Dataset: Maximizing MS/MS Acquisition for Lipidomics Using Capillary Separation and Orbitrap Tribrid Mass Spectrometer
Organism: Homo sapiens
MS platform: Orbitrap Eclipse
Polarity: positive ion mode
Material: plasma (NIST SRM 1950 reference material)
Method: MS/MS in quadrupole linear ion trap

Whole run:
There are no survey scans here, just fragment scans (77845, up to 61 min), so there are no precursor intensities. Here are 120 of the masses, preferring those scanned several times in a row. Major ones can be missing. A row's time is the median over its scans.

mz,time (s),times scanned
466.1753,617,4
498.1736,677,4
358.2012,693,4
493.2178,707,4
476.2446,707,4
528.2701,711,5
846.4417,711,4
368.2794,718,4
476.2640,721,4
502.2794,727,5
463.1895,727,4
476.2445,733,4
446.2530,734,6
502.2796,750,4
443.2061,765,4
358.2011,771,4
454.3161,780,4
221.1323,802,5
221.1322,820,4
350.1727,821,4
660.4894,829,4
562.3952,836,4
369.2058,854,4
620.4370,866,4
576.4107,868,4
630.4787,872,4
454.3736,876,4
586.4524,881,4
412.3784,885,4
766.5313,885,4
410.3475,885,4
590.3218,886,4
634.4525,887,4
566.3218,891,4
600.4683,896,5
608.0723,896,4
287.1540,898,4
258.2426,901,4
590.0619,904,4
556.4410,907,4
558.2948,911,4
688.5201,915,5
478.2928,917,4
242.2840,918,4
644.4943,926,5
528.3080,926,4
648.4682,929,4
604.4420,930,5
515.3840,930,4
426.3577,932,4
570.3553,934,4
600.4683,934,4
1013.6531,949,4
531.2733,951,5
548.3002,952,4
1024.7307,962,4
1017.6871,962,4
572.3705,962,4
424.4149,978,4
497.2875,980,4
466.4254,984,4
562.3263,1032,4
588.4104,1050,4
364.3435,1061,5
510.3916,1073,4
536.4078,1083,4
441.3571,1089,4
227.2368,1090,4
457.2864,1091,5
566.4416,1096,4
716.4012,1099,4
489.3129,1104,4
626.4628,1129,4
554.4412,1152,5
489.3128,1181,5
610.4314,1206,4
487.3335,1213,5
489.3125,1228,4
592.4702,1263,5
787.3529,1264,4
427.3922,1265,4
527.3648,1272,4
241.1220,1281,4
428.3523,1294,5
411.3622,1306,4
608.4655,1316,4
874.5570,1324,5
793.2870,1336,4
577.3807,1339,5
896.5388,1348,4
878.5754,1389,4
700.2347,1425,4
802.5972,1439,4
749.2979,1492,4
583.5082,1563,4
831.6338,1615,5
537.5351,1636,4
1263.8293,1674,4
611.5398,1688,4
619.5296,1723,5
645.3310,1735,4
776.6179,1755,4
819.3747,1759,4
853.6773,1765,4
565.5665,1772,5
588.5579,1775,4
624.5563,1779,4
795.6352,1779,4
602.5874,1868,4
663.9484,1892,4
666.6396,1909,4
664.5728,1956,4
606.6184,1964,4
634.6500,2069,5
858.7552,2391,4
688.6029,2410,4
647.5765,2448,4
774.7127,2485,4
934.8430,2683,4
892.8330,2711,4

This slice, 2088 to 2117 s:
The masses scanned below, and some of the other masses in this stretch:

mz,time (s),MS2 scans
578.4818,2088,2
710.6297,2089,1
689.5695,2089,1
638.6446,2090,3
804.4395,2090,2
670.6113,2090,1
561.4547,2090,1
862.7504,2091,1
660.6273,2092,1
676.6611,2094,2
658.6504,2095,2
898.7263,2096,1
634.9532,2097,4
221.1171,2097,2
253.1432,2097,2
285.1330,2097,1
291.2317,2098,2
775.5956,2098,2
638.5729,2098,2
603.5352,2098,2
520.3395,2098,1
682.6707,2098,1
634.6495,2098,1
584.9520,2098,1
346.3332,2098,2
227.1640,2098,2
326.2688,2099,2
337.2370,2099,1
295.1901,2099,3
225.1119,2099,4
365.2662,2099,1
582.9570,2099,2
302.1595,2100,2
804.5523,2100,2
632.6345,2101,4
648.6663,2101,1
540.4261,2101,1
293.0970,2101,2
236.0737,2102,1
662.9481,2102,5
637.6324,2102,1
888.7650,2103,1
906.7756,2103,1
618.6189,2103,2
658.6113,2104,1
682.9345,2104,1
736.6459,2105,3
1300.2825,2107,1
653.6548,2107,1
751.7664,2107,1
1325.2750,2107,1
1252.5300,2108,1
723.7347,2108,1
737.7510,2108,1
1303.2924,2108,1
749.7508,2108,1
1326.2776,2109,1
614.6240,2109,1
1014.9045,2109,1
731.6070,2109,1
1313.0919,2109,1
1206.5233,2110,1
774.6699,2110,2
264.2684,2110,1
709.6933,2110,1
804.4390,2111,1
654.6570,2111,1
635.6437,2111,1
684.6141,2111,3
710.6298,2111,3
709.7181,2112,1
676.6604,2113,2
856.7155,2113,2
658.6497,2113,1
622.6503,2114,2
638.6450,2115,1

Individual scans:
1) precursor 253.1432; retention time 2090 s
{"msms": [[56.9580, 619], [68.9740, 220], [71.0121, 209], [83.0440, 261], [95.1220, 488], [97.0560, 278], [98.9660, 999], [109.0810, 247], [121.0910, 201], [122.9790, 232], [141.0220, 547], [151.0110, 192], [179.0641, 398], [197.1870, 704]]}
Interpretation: No formula scored well. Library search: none.

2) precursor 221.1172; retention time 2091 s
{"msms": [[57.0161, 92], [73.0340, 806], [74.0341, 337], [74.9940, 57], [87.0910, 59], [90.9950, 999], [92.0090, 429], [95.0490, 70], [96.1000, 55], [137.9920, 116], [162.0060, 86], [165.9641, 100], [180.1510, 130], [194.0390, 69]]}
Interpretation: No formula scored well. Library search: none.

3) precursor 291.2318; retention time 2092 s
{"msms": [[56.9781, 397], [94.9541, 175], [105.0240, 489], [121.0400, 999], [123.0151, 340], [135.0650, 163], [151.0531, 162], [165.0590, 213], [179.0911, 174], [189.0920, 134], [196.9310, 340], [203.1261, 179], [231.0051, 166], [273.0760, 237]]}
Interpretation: Ion formula probably C19H31O2+. Much of the strong signal is not assigned to this ion.

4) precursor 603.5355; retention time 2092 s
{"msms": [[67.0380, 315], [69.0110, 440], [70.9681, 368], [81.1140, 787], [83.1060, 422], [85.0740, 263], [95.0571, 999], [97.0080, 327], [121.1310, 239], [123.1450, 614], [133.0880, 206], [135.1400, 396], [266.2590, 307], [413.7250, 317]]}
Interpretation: Ion formula probably C39H71O4+.

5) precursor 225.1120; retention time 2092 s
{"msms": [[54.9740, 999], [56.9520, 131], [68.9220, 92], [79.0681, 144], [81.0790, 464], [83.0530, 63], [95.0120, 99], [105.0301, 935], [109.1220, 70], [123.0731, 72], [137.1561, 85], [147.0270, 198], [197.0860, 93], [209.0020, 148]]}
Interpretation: The ion is C12H17O4+. A better scan would help confirm this.

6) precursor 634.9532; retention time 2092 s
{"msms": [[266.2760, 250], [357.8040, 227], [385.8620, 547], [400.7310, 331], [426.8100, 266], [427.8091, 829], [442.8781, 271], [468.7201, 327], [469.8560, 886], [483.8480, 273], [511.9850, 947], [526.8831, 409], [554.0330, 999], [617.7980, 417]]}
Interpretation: Likely inorganic or metal-containing ion. (p = 0.65)

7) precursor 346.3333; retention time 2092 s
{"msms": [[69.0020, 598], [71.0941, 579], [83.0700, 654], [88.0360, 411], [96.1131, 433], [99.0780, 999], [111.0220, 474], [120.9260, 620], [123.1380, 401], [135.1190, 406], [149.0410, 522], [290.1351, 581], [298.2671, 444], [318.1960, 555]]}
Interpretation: No formula scored well. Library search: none.

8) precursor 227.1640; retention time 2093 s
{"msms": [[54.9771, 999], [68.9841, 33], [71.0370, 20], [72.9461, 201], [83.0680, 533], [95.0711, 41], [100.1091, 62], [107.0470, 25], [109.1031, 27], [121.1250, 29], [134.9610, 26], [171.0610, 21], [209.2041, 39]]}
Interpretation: Ion formula probably C13H23O3+. The call may need more than this one scan. Much of the strong signal is not assigned to this ion.

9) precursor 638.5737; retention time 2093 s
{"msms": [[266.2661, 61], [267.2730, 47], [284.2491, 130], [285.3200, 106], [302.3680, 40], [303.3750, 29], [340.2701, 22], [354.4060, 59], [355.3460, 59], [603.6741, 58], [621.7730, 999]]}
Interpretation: Ion formula probably C39H76NO5+. A better scan would help confirm this. Much of the strong signal is not assigned to this ion.

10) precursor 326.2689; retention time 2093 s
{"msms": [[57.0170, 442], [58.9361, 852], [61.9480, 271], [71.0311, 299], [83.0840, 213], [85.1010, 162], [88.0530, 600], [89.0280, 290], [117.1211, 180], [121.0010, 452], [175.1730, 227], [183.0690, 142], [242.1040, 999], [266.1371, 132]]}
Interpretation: No formula scored well. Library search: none.

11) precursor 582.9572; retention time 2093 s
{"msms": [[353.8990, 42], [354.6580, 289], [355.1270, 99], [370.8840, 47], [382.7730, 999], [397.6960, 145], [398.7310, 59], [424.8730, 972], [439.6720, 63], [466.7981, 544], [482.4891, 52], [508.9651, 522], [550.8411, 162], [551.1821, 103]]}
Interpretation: Likely inorganic or metal-containing ion. (p = 0.65)

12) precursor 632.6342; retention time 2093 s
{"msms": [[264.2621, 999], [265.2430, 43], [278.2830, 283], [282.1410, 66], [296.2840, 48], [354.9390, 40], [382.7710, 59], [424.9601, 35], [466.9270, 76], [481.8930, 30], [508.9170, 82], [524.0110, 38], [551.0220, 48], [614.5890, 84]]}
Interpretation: Ion formula probably C42H82NO2+. Much of the strong signal is not assigned to this ion.

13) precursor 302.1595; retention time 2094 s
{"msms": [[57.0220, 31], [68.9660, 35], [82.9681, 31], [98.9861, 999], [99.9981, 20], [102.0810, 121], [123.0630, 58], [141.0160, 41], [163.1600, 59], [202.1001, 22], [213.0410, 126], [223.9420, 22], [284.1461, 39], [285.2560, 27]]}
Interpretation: The ion is C14H24NO6+. A better scan would help confirm this. Much of the strong signal is not assigned to this ion.

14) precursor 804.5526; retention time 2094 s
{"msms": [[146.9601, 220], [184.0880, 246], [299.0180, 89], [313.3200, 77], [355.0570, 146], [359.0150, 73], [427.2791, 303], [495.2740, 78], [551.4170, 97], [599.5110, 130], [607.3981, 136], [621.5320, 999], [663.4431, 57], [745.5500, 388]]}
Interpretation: Ion C44H80NNaO8P+, likely [M+Na]+ of C44H80NO8P; structure open. A better scan would help confirm this. (p = 0.72)

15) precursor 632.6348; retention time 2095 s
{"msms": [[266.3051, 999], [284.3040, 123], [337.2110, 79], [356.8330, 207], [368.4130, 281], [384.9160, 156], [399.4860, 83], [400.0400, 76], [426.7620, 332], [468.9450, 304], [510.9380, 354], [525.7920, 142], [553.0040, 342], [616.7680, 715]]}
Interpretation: Ion formula probably C42H82NO2+. A better scan would help confirm this. Much of the strong signal is not assigned to this ion.

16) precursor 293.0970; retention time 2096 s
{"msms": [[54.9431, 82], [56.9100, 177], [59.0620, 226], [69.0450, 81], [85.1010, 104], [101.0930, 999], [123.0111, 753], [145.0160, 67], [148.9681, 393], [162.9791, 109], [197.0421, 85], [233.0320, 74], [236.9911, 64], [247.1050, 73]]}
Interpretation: No formula scored well. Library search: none.

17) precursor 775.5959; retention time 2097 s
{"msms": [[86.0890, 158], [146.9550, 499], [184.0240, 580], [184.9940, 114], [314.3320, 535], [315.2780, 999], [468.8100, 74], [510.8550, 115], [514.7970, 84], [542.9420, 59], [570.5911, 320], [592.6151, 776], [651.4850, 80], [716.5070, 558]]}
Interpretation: A weak lead: PC 34:2, C42H80NO8P, [M+NH4]+. (p = 0.52)

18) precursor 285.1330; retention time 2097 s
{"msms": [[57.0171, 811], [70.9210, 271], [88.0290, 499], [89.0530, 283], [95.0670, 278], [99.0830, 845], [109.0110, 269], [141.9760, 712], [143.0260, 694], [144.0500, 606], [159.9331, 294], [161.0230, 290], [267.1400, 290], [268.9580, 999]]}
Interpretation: No formula scored well. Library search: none.

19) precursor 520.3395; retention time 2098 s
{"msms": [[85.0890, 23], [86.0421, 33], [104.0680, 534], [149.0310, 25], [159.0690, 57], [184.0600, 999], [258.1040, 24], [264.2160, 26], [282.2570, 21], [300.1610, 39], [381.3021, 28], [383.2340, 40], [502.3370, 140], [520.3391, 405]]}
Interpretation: Ion C26H51NO7P+, likely [M+H]+ of C26H50NO7P; structure open. (p = 0.79) Likely class: Glycerophospholipids. A better scan would help confirm this.

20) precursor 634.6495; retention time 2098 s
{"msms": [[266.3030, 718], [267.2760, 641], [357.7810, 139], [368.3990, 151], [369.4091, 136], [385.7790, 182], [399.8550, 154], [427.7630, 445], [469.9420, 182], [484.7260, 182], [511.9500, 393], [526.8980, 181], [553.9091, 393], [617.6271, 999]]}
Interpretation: Ion formula probably C42H84NO2+. Much of the strong signal is not assigned to this ion.

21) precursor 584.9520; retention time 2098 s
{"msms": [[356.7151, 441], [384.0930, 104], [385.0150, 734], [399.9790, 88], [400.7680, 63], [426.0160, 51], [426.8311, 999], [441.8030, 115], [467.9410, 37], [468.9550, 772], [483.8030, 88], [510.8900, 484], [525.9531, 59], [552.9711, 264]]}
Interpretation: Likely inorganic or metal-containing ion. (p = 0.65)

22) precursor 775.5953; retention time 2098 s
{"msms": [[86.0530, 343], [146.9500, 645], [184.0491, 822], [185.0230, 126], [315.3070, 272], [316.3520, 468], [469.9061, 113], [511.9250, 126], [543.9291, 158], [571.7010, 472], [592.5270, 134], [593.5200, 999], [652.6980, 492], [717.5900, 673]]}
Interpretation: Assigned ions: 717.5900 C40H82N2O6P+, 592.5270 C37H70NO4+. Likely the lipid PC 34:2 (C42H80NO8P, [M+NH4]+).

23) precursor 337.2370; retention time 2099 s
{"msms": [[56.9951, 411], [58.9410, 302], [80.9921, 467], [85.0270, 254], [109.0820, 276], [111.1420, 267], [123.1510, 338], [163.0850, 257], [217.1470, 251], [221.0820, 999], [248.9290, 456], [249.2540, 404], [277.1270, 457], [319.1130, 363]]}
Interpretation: Ion formula probably C20H33O4+. Much of the strong signal is not assigned to this ion.

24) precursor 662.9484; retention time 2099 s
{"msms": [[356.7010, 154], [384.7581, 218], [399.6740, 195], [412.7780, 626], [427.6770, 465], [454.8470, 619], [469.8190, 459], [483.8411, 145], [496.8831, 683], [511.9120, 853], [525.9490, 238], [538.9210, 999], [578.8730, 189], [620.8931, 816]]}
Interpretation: Likely inorganic or metal-containing ion. (p = 0.65)

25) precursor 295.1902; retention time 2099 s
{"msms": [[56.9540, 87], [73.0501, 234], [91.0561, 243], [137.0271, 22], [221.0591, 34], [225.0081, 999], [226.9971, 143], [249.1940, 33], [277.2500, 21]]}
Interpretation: Likely siloxane background ion. A better scan would help confirm this. (p = 0.93)

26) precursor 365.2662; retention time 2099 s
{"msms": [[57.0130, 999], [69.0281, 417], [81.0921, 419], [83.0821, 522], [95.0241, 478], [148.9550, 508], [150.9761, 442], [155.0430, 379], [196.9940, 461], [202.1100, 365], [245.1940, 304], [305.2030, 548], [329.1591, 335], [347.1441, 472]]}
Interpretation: No formula scored well. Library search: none.

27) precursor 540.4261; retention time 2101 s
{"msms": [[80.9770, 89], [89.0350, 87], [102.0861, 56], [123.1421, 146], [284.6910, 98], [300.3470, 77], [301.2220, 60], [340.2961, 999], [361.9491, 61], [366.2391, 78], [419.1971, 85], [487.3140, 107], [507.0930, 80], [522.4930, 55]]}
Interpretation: Ion formula probably C31H58NO6+. (p = 0.54)

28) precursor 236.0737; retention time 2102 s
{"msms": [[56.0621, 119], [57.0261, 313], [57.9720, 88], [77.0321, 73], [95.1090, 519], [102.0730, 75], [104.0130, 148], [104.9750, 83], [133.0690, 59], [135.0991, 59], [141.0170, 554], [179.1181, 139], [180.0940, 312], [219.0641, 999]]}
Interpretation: The ion is C12H14NO2S+. A better scan would help confirm this. Much of the strong signal is not assigned to this ion.

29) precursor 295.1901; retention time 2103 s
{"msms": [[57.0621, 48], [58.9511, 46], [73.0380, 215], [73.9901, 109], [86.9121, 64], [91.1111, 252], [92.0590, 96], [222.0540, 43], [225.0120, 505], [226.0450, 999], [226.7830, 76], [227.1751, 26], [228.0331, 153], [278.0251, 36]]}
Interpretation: Likely siloxane background ion. A better scan would help confirm this. (p = 0.93)

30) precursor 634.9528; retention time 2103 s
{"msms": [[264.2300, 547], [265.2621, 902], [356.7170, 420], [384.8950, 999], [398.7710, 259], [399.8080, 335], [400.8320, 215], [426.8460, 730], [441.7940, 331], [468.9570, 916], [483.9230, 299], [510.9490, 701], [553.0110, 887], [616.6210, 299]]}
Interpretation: Likely inorganic or metal-containing ion. (p = 0.65)

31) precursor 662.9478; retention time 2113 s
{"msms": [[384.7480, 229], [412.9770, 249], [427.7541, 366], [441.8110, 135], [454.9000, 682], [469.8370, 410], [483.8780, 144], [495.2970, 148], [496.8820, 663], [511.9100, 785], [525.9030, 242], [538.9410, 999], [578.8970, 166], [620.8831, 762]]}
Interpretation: Likely inorganic or metal-containing ion. (p = 0.65)

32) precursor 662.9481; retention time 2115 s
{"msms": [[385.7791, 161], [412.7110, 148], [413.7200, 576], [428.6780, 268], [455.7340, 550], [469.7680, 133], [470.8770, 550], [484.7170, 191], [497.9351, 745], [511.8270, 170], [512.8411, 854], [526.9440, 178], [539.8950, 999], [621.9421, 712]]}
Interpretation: Likely inorganic or metal-containing ion. (p = 0.65)

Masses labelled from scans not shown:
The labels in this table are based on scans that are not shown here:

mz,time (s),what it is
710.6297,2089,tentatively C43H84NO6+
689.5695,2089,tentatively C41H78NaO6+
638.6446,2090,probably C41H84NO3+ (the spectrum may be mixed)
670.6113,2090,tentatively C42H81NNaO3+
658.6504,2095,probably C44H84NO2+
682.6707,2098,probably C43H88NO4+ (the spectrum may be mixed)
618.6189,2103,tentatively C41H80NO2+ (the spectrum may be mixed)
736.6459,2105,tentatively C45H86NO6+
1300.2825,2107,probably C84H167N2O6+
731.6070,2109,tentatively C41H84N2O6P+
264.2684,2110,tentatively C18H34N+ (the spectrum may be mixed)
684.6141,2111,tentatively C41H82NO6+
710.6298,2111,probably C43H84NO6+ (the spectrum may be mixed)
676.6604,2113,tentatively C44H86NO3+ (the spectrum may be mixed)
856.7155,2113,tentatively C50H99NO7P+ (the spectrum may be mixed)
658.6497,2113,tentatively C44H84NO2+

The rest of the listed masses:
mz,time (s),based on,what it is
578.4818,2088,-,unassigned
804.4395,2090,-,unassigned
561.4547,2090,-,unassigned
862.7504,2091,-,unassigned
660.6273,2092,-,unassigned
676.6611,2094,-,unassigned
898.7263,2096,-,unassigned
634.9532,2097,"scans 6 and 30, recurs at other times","probably an inorganic or metal-containing ion (perhaps background, or a peak's tail)"
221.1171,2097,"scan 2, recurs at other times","unassigned (perhaps background, or a peak's tail)"
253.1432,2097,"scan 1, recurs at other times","unassigned (perhaps background, or a peak's tail)"
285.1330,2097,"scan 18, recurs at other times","unassigned (perhaps background, or a peak's tail)"
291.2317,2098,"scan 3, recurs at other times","tentatively C19H31O2+ (the spectrum may be mixed) (perhaps background, or a peak's tail)"
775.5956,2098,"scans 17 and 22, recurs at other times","likely PC 34:2, C42H80NO8P [M+NH4]+ (perhaps background, or a peak's tail)"
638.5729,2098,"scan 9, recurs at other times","tentatively C39H76NO5+ (the spectrum may be mixed) (perhaps background, or a peak's tail)"
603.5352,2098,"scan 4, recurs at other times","tentatively C39H71O4+ (perhaps background, or a peak's tail)"
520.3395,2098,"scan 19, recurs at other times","probably C26H50NO7P [M+H]+ (perhaps background, or a peak's tail)"
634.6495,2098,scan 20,tentatively C42H84NO2+ (the spectrum may be mixed)
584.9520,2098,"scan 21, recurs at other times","probably an inorganic or metal-containing ion (perhaps background, or a peak's tail)"
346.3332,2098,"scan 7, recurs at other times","unassigned (perhaps background, or a peak's tail)"
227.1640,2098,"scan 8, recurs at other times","tentatively C13H23O3+ (the spectrum may be mixed) (perhaps background, or a peak's tail)"
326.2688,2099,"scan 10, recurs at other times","unassigned (perhaps background, or a peak's tail)"
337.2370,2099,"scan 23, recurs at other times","tentatively C20H33O4+ (the spectrum may be mixed) (perhaps background, or a peak's tail)"
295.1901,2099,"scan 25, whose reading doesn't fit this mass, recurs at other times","unassigned (perhaps background, or a peak's tail)"
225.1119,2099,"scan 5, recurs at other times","probably C12H17O4+ (perhaps background, or a peak's tail)"
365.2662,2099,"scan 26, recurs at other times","unassigned (perhaps background, or a peak's tail)"
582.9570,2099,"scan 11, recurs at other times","probably an inorganic or metal-containing ion (perhaps background, or a peak's tail)"
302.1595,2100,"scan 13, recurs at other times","probably C14H24NO6+ (the spectrum may be mixed) (perhaps background, or a peak's tail)"
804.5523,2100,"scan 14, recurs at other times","probably C44H80NO8P [M+Na]+ (perhaps background, or a peak's tail)"
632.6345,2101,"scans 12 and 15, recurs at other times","tentatively C42H82NO2+ (the spectrum may be mixed) (perhaps background, or a peak's tail)"
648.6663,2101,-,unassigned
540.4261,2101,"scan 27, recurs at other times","tentatively C31H58NO6+ (perhaps background, or a peak's tail)"
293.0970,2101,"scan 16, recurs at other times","unassigned (perhaps background, or a peak's tail)"
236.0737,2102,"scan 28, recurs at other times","probably C12H14NO2S+ (the spectrum may be mixed) (perhaps background, or a peak's tail)"
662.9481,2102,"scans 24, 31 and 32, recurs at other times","probably an inorganic or metal-containing ion (perhaps background, or a peak's tail)"
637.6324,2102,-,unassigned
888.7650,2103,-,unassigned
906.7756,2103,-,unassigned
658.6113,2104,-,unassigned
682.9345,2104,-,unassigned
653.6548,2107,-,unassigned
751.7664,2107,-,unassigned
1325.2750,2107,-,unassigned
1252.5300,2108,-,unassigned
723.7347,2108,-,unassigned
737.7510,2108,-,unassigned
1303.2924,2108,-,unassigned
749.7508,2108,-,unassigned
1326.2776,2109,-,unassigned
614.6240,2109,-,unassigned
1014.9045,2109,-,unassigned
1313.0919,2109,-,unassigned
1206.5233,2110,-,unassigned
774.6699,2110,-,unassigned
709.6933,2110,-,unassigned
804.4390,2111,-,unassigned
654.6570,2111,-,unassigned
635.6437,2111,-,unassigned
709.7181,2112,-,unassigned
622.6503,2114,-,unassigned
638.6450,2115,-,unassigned